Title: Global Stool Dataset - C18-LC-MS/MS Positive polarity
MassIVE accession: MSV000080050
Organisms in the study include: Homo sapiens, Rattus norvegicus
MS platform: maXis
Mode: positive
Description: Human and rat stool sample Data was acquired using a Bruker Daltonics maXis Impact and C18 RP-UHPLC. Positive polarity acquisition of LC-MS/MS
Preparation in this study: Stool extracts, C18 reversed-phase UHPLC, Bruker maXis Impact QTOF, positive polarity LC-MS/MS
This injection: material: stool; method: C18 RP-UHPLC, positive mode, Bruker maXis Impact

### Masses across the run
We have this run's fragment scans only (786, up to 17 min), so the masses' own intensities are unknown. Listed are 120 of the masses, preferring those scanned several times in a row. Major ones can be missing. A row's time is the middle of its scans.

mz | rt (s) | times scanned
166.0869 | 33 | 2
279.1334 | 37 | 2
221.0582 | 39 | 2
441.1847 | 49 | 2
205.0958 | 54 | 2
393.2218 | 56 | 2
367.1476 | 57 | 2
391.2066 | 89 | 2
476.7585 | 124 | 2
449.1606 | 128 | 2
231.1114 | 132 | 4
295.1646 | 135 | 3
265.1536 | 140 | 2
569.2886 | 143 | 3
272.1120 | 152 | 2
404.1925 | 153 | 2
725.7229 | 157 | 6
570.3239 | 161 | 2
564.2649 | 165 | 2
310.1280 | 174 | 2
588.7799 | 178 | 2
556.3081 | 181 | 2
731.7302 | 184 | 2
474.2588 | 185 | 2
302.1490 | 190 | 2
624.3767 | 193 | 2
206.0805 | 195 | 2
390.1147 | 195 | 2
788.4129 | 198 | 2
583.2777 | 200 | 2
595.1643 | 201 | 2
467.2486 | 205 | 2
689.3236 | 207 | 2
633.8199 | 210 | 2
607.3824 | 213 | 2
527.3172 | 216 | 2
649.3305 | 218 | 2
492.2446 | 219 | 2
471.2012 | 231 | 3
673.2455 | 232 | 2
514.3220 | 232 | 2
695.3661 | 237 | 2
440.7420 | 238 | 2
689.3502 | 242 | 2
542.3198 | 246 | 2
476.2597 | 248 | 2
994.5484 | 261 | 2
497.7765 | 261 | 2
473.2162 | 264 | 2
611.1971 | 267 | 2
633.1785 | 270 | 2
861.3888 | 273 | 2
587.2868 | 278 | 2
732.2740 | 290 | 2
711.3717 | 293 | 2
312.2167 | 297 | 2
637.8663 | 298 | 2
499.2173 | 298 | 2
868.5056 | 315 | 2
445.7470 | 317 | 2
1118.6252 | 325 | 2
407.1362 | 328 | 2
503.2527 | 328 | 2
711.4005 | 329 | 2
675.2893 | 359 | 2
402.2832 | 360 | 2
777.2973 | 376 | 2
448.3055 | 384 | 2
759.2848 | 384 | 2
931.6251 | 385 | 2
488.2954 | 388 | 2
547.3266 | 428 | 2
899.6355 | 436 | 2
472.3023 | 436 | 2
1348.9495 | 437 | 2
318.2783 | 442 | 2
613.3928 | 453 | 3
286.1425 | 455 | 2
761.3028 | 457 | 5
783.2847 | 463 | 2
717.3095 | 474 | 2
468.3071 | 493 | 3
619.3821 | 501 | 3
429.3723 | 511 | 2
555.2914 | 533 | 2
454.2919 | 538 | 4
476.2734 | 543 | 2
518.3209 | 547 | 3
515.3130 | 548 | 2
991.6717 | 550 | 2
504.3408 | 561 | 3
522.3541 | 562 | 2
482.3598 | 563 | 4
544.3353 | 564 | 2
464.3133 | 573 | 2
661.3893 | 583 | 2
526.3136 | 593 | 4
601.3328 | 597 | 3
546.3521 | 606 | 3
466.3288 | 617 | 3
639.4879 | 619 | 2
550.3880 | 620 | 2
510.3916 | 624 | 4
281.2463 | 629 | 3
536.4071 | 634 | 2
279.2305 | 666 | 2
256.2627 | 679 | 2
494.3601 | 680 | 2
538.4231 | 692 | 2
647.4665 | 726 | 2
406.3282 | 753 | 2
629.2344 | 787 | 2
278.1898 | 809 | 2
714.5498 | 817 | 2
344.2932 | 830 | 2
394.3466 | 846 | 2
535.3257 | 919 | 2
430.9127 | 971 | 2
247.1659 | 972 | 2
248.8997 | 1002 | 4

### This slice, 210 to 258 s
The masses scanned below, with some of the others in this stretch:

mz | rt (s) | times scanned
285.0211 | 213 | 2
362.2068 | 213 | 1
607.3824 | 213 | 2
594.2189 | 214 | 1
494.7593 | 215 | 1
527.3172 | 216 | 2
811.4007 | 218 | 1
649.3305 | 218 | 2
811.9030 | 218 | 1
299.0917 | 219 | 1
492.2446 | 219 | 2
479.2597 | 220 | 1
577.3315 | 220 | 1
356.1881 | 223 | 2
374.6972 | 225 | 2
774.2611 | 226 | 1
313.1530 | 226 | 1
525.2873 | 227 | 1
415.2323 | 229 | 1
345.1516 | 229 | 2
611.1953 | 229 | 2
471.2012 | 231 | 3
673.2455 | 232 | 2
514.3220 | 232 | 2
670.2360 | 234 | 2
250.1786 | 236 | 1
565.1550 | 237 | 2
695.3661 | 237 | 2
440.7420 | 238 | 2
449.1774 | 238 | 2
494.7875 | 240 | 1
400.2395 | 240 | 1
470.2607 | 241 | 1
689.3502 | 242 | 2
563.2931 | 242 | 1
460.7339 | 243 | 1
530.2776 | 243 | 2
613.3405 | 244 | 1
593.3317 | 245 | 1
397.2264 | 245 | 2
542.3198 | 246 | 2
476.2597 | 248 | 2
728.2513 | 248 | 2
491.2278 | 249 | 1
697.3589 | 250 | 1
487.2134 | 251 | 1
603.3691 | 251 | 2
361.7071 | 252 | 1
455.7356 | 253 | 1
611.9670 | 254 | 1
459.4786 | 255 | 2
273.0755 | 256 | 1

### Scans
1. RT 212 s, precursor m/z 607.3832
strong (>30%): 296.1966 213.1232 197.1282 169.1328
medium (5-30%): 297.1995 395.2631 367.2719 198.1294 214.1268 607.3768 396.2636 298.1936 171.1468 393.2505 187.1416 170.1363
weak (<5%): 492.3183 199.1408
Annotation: Tentatively CC(C)C(NC(=O)C1CCCN1)C(=O)NC(C(=O)NC(C(=O)N1CCCC1C(=O)N1CCCC1C(=O)O)C(C)C)C(C)C or a related isomer (C30H50N6O7, [M+H]+). Estimated probability 0.63.
Peak formulas, by exact mass: 169.1328 C9H17N2O+; 197.1282 C10H17N2O2+; 213.1232 C10H17N2O3+; 296.1966 C15H26N3O3+; 395.2631 C20H35N4O4+; 492.3183 C25H42N5O5+ (C5H9NO2 lost); 607.3768 C30H51N6O7+ (precursor)

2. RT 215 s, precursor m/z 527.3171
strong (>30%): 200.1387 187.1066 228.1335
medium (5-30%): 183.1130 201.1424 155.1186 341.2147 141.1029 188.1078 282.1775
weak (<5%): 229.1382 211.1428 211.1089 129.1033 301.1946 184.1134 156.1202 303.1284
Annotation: Likely formula C24H42N6O7 ([M+H]+, ion C24H43N6O7+). Estimated probability 0.92.
Peak formulas, by exact mass: 183.1130 C9H15N2O2+; 187.1066 C8H15N2O3+; 200.1387 C9H18N3O2+; 211.1428 C11H19N2O2+; 228.1335 C10H18N3O3+

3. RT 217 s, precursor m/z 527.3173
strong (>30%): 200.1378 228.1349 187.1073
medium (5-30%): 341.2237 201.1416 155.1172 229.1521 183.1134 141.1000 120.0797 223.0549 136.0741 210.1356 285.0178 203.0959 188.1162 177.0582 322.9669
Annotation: Likely formula C24H42N6O7 ([M+H]+, ion C24H43N6O7+). Estimated probability 0.89. Class: Polypeptides. A better scan would help confirm this.
Peak formulas, by exact mass: 120.0797 C8H10N+; 155.1172 C8H15N2O+; 183.1134 C9H15N2O2+; 187.1073 C8H15N2O3+; 200.1378 C9H18N3O2+

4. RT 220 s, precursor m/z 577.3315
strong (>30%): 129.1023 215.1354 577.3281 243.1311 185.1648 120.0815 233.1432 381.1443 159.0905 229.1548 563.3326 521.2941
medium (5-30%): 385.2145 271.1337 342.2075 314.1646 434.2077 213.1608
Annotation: Low-mass fragments fit 159.0905 C10H11N2+, 129.1023 C6H13N2O+. Possible markers: 159.0905 (tryptophan immonium).

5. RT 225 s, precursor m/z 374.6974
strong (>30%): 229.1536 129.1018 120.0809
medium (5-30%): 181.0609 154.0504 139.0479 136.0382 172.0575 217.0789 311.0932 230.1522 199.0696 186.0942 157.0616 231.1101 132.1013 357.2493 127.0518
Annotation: Low-mass fragments fit 120.0809 C8H10N+. Possible markers: 120.0809 (phenylalanine immonium).

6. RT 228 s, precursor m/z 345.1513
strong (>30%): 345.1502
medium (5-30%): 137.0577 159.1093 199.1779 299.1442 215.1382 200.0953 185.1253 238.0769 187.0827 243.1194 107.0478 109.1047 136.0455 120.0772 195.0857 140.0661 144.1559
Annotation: Ion formula probably C14H26NaO8+. The call may need more than this one scan.

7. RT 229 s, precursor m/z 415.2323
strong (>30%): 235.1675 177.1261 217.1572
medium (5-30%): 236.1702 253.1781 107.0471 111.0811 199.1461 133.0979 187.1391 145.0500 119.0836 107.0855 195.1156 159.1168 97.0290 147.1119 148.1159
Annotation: Likely formula C21H34O8 ([M+H]+, ion C21H35O8+). Estimated probability 0.93. Class: Prenol lipids.
Peak formulas, by exact mass: 97.0290 C5H5O2+; 107.0855 C8H11+; 145.0500 C6H9O4+; 159.1168 C12H15+; 177.1261 C12H17O+; 195.1156 C15H15+; 199.1461 C15H19+; 217.1572 C15H21O+ (C6H14O7 lost); 235.1675 C15H23O2+ (C6H12O6 lost); 253.1781 C15H25O3+ (C6H10O5 lost)

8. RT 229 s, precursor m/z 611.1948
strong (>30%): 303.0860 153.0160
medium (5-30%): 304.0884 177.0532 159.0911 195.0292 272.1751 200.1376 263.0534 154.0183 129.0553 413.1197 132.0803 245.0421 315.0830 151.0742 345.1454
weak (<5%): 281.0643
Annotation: Hesperidin, COc1ccc(C2CC(=O)c3c(O)cc(OC4OC(COC5OC(C)C(O)C(O)C5O)C(O)C(O)C4O)cc3O2)cc1O or a close isomer (C28H34O15, [M+H]+). Estimated probability 0.97.
Candidates for C28H34O15 [M+H]+, with the chance of each: Hesperidin, COc1ccc(C2CC(=O)c3c(O)cc(OC4OC(COC5OC(C)C(O)C(O)C5O)C(O)C(O)C4O)cc3O2)cc1O, p=0.48; Neohesperidin, COc1ccc(C2CC(=O)c3c(O)cc(OC4OC(CO)C(O)C(O)C4OC4OC(C)C(O)C(O)C4O)cc3O2)cc1O, p=0.12; COc1cc(O)cc(C2CC(=O)c3c(O)cc(OC4OC(CO)C(O)C(O)C4OC4OC(C)C(O)C(O)C4O)cc3O2)c1, p=0.06; COc1ccc(C2CC(=O)c3c(O)cc(OC4OC(C)C(O)C(O)C4OC4OC(CO)C(O)C(O)C4O)cc3O2)cc1O, p=0.04; none of these, p=0.30
Peak formulas, by exact mass: 151.0742 C9H11O2+; 177.0532 C10H9O3+; 195.0292 C9H7O5+; 245.0421 C13H9O5+; 263.0534 C13H11O6+; 281.0643 C13H13O7+; 303.0860 C16H15O6+; 413.1197 C22H21O8+ (C6H14O7 lost)

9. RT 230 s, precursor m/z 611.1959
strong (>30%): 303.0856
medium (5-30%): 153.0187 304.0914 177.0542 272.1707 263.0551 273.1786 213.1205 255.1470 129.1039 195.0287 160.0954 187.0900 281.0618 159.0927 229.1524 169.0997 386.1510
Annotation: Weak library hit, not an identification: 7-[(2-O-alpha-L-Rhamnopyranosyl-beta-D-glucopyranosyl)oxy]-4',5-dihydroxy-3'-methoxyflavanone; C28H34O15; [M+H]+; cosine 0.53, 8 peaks.

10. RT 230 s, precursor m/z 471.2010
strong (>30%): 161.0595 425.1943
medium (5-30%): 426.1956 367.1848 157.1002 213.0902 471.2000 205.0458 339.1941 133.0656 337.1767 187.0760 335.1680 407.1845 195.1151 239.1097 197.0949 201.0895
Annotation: Level 3: C26H30O8 | [M+H]+ | Limonin or isomer | C1(C)(C)OC2CC(=O)OCC23C1CC(=O)C1(C)C3CCC2(C)C(c3ccoc3)OC(=O)C3OC321.
Peak formulas, by exact mass: 157.1002 C12H13+; 161.0595 C10H9O2+; 197.0949 C14H13O+; 201.0895 C13H13O2+; 213.0902 C14H13O2+; 337.1767 C22H25O3+ (C4H6O5 lost); 339.1941 C22H27O3+ (C4H4O5 lost); 407.1845 C25H27O5+ (CH2O2 + H2O lost); 425.1943 C25H29O6+ (CH2O2 lost); 471.2000 C26H31O8+ (precursor)

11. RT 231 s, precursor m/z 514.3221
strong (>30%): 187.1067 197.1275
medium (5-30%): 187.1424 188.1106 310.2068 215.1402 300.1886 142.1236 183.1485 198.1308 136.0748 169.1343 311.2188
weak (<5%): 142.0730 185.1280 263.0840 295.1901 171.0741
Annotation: Likely formula C24H43N5O7 ([M+H]+, ion C24H44N5O7+). Estimated probability 0.75.
Peak formulas, by exact mass: 136.0748 C8H10NO+; 183.1485 C10H19N2O+; 185.1280 C9H17N2O2+; 187.1067 C8H15N2O3+; 197.1275 C10H17N2O2+; 215.1402 C13H17N3+•; 263.0840 C21H11+; 295.1901 C17H27O4+; 300.1886 C9H26N5O6+; 310.2068 C11H28N5O5+

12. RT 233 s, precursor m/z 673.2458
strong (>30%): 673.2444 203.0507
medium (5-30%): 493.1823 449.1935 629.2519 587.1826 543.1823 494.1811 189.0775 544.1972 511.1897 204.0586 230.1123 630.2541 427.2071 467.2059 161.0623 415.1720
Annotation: Ion formula probably C32H42NaO14+. Estimated probability 0.89.
Candidates for C32H42O14 [M+Na]+, with the chance of each: CC1(C)OC2CC(=O)OCC23C1CC(=O)C1(C)C3CCC(C)(C(OC2OC(CO)C(O)C(O)C2O)c2ccoc2)C12OC2C(=O)O, p=0.40; Ichangin 4-glucoside, CC(C)(O)C1CC(=O)C2(C)C(CCC3(C)C(c4ccoc4)OC(=O)C4OC432)C12COC(=O)CC2OC1OC(CO)C(O)C(O)C1O, p=0.03; none of these, p=0.57
Peak formulas, by exact mass: 203.0507 C6H12NaO6+; 427.2071 C23H32NaO6+; 493.1823 C26H30NaO8+ (C6H12O6 lost); 511.1897 C26H32NaO9+ (C6H10O5 lost); 629.2519 C31H42NaO12+ (CO2 lost); 673.2444 C32H42NaO14+ (precursor)

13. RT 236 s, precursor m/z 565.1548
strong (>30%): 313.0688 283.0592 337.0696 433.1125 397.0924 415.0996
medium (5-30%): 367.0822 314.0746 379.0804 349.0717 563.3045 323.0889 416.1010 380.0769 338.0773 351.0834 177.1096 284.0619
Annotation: Likely formula C26H28O14 ([M+H]+, ion C26H29O14+). A better scan would help confirm this. Estimated probability 0.92.
Candidates for C26H28O14 [M+H]+, with the chance of each: Isovitexin 2''-O-arabinoside, O=c1cc(-c2ccc(O)cc2)oc2cc(O)c(C3OC(CO)C(O)C(O)C3OC3OCC(O)C(O)C3O)c(O)c12, p=0.09; O=c1cc(-c2ccc(O)cc2)oc2c(C3OC(CO)C(O)C(O)C3OC3OCC(O)C(O)C3O)c(O)cc(O)c12, p=0.05; O=c1cc(-c2ccc(O)cc2)oc2c(C3OC(CO)C(O)C(O)C3OC3OC(CO)C(O)C3O)c(O)cc(O)c12, p=0.04; none of these, p=0.82
Peak formulas, by exact mass: 283.0592 C16H11O5+; 313.0688 C17H13O6+; 323.0889 C19H15O5+; 337.0696 C19H13O6+; 338.0773 C19H14O6+•; 351.0834 C20H15O6+; 367.0822 C20H15O7+ (C6H14O7 lost); 397.0924 C21H17O8+ (C5H12O6 lost); 415.0996 C21H19O9+ (C5H10O5 lost); 433.1125 C21H21O10+ (C5H8O4 lost)

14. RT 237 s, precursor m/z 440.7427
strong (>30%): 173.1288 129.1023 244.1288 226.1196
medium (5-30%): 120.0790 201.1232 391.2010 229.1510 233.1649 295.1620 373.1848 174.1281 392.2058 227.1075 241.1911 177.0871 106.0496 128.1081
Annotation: Low-mass fragments fit 174.1281 C12H16N+, 129.1023 C6H13N2O+, 106.0496 C3H8NO3+.

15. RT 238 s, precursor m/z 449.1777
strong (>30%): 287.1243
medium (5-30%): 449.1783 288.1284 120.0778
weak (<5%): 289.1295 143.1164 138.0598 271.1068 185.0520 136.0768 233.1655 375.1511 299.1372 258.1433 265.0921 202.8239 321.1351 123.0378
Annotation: Ion formula probably C21H30NaO9+. Estimated probability 0.53.
Peak formulas, by exact mass: 287.1243 C15H20NaO4+ (C6H10O5 lost); 449.1783 C21H30NaO9+ (precursor)

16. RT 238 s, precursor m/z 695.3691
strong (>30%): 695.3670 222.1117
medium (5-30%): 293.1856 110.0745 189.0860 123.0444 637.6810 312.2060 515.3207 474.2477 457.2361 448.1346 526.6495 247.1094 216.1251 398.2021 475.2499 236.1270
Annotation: Ion formula probably C37H51N4O9+. A better scan would help confirm this. Estimated probability 0.71.
Candidates for C37H50N4O9 [M+H]+, with the chance of each: NCCCN(CCCCN(CCCNC(=O)CCc1ccc(O)c(O)c1)C(=O)CCc1ccc(O)c(O)c1)C(=O)CCc1ccc(O)c(O)c1, p=0.17; O=C(CCc1ccc(O)c(O)c1)NCCCNCCCCN(CCCNC(=O)CCc1ccc(O)c(O)c1)C(=O)CCc1ccc(O)c(O)c1 (in silico), p=0.07; none of these, p=0.76
Peak formulas, by exact mass: 123.0444 C7H7O2+; 189.0860 C7H13N2O4+; 216.1251 C13H16N2O+•; 222.1117 C12H16NO3+; 236.1270 C13H18NO3+; 293.1856 C16H25N2O3+; 312.2060 C19H26N3O+; 398.2021 C19H30N2O7+•; 457.2361 C30H33O4+; 474.2477 C26H36NO7+; 475.2499 C21H37N3O9+•; 695.3670 C37H51N4O9+ (precursor)

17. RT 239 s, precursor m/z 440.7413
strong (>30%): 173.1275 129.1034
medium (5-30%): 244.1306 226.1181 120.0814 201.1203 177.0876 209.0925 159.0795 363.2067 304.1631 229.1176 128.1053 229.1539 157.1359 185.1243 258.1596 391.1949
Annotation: Low-mass fragments fit 120.0814 C8H10N+. Possible markers: 120.0814 (phenylalanine immonium).

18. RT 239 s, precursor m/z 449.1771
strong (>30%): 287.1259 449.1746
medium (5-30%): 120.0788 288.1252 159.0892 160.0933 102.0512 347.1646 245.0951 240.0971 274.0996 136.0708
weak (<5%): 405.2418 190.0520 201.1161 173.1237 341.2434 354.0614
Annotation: Ion formula probably C21H30NaO9+. Estimated probability 0.56.
Peak formulas, by exact mass: 245.0951 C18H13O+; 449.1746 C21H30NaO9+ (precursor)

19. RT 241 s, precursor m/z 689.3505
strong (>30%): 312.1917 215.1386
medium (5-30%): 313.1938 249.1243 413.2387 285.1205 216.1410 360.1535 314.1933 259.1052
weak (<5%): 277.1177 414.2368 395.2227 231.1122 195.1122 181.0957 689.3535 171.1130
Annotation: Likely formula C33H48N6O10 ([M+H]+, ion C33H49N6O10+). Estimated probability 0.95.
Candidates for C33H48N6O10 [M+H]+, with the chance of each: CC(C)C(NC(=O)C1CCCN1C(=O)C1CCCN1C(=O)C(NC(=O)C(Cc1ccccc1)NC(=O)C(N)CCC(=O)O)C(C)O)C(=O)O (in silico), p=0.21; none of these, p=0.79
Peak formulas, by exact mass: 215.1386 C10H19N2O3+; 312.1917 C15H26N3O4+; 360.1535 C18H22N3O5+; 414.2368 C23H32N3O4+; 689.3535 C33H49N6O10+ (precursor)

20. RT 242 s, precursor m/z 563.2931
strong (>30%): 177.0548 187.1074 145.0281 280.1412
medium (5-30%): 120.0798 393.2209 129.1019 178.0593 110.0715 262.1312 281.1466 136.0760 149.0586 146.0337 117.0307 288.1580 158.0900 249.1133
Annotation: Low-mass fragments fit 136.0760 C8H10NO+, 120.0798 C8H10N+. Possible markers: 120.0798 (phenylalanine immonium).

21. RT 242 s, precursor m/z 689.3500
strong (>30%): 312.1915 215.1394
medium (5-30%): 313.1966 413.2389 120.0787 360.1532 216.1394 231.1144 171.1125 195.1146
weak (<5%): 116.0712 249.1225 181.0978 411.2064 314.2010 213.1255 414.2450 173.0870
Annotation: Likely formula C33H48N6O10 ([M+H]+, ion C33H49N6O10+). Estimated probability 0.92.
Candidates for C33H48N6O10 [M+H]+, with the chance of each: CC(C)C(NC(=O)C1CCCN1C(=O)C1CCCN1C(=O)C(NC(=O)C(Cc1ccccc1)NC(=O)C(N)CCC(=O)O)C(C)O)C(=O)O (in silico), p=0.21; none of these, p=0.79
Peak formulas, by exact mass: 116.0712 C5H10NO2+; 171.1125 C8H15N2O2+; 215.1394 C10H19N2O3+; 249.1225 C13H17N2O3+; 312.1915 C15H26N3O4+; 360.1532 C18H22N3O5+; 411.2064 C15H31N4O9+

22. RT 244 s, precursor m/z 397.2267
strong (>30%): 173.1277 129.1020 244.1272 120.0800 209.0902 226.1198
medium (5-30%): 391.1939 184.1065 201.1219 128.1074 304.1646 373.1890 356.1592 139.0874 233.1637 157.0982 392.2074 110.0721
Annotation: Low-mass fragments fit 128.1074 C7H14NO+, 120.0800 C8H10N+. Possible markers: 120.0800 (phenylalanine immonium).

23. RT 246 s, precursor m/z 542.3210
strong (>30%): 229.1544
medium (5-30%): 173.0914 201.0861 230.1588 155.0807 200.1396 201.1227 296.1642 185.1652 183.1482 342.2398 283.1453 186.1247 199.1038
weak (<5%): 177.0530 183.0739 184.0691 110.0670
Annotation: Likely formula C25H43N5O8 ([M+H]+, ion C25H44N5O8+). Estimated probability 0.91. Class: Polypeptides. A better scan would help confirm this.
Peak formulas, by exact mass: 155.0807 C7H11N2O2+; 173.0914 C7H13N2O3+; 183.1482 C10H19N2O+; 185.1652 C10H21N2O+; 199.1038 C4H15N4O5+; 200.1396 C9H18N3O2+; 201.0861 C8H13N2O4+; 201.1227 C9H17N2O3+; 229.1544 C11H21N2O3+; 296.1642 C19H22NO2+

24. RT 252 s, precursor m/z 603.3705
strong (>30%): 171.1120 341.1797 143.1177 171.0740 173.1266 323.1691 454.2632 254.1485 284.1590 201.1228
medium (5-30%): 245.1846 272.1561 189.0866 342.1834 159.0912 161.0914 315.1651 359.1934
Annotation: Likely formula C27H50N6O9 ([M+H]+, ion C27H51N6O9+). Estimated probability 0.96.
Peak formulas, by exact mass: 143.1177 C7H15N2O+; 159.0912 C10H11N2+; 161.0914 C6H13N2O3+; 171.0740 C5H9N5O2+•; 171.1120 C8H15N2O2+; 201.1228 C9H17N2O3+; 245.1846 C12H25N2O3+; 254.1485 C12H20N3O3+; 272.1561 C7H22N5O6+; 284.1590 C13H22N3O4+; 454.2632 C21H36N5O6+ (C6H15NO3 lost)

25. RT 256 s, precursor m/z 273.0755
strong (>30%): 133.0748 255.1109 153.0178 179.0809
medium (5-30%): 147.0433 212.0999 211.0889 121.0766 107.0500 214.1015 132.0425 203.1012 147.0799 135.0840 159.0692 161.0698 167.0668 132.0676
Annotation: Ion formula probably C15H13O5+. Much of the strong signal is not assigned to this ion.

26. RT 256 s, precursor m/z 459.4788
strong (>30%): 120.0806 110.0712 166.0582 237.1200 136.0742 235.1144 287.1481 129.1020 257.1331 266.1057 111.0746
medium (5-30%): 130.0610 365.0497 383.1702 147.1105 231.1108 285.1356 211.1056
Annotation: Low-mass fragments fit 120.0806 C8H10N+. Possible markers: 120.0806 (phenylalanine immonium).

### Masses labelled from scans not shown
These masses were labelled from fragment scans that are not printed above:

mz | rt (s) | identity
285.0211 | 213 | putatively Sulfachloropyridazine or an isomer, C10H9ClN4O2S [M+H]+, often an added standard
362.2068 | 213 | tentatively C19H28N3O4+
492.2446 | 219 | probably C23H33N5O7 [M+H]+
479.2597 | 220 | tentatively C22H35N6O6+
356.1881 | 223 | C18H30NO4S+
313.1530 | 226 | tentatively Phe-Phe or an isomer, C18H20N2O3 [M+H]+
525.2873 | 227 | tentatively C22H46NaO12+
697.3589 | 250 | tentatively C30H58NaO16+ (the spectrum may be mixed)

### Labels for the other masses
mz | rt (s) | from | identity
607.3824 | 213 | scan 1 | tentatively CC(C)C(NC(=O)C1CCCN1)C(=O)NC(C(=O)NC(C(=O)N1CCCC1C(=O)N1CCCC1C(=O)O)C(C)C)C(C)C or an isomer, C30H50N6O7 [M+H]+
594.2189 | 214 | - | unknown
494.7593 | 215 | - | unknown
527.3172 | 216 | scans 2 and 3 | probably C24H42N6O7 [M+H]+
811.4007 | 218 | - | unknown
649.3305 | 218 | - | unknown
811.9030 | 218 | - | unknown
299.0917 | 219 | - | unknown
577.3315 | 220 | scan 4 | unknown
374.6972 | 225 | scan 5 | unknown
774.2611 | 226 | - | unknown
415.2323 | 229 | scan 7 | probably C21H34O8 [M+H]+
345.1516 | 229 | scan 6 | tentatively C14H26NaO8+
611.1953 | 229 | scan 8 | Hesperidin or an isomer, C28H34O15 [M+H]+
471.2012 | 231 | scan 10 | tentatively Limonin or an isomer, C26H30O8 [M+H]+
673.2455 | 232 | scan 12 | tentatively C32H42NaO14+
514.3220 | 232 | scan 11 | probably C24H43N5O7 [M+H]+
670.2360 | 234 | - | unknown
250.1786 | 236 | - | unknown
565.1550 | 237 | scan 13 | probably C26H28O14 [M+H]+
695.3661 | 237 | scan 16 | tentatively C37H51N4O9+
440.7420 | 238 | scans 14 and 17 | unknown
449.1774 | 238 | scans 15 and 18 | tentatively C21H30NaO9+
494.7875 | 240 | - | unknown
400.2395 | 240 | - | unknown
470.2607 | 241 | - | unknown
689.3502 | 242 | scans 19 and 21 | probably C33H48N6O10 [M+H]+
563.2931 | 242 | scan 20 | unknown
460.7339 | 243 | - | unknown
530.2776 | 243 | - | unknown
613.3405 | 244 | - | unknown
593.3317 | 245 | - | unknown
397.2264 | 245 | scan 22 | unknown
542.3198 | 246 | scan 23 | probably C25H43N5O8 [M+H]+
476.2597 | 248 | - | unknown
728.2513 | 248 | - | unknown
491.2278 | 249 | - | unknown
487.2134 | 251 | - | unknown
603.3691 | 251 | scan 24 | probably C27H50N6O9 [M+H]+
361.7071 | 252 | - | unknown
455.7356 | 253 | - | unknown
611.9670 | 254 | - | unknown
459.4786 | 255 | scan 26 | unknown
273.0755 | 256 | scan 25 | tentatively C15H13O5+ (the spectrum may be mixed)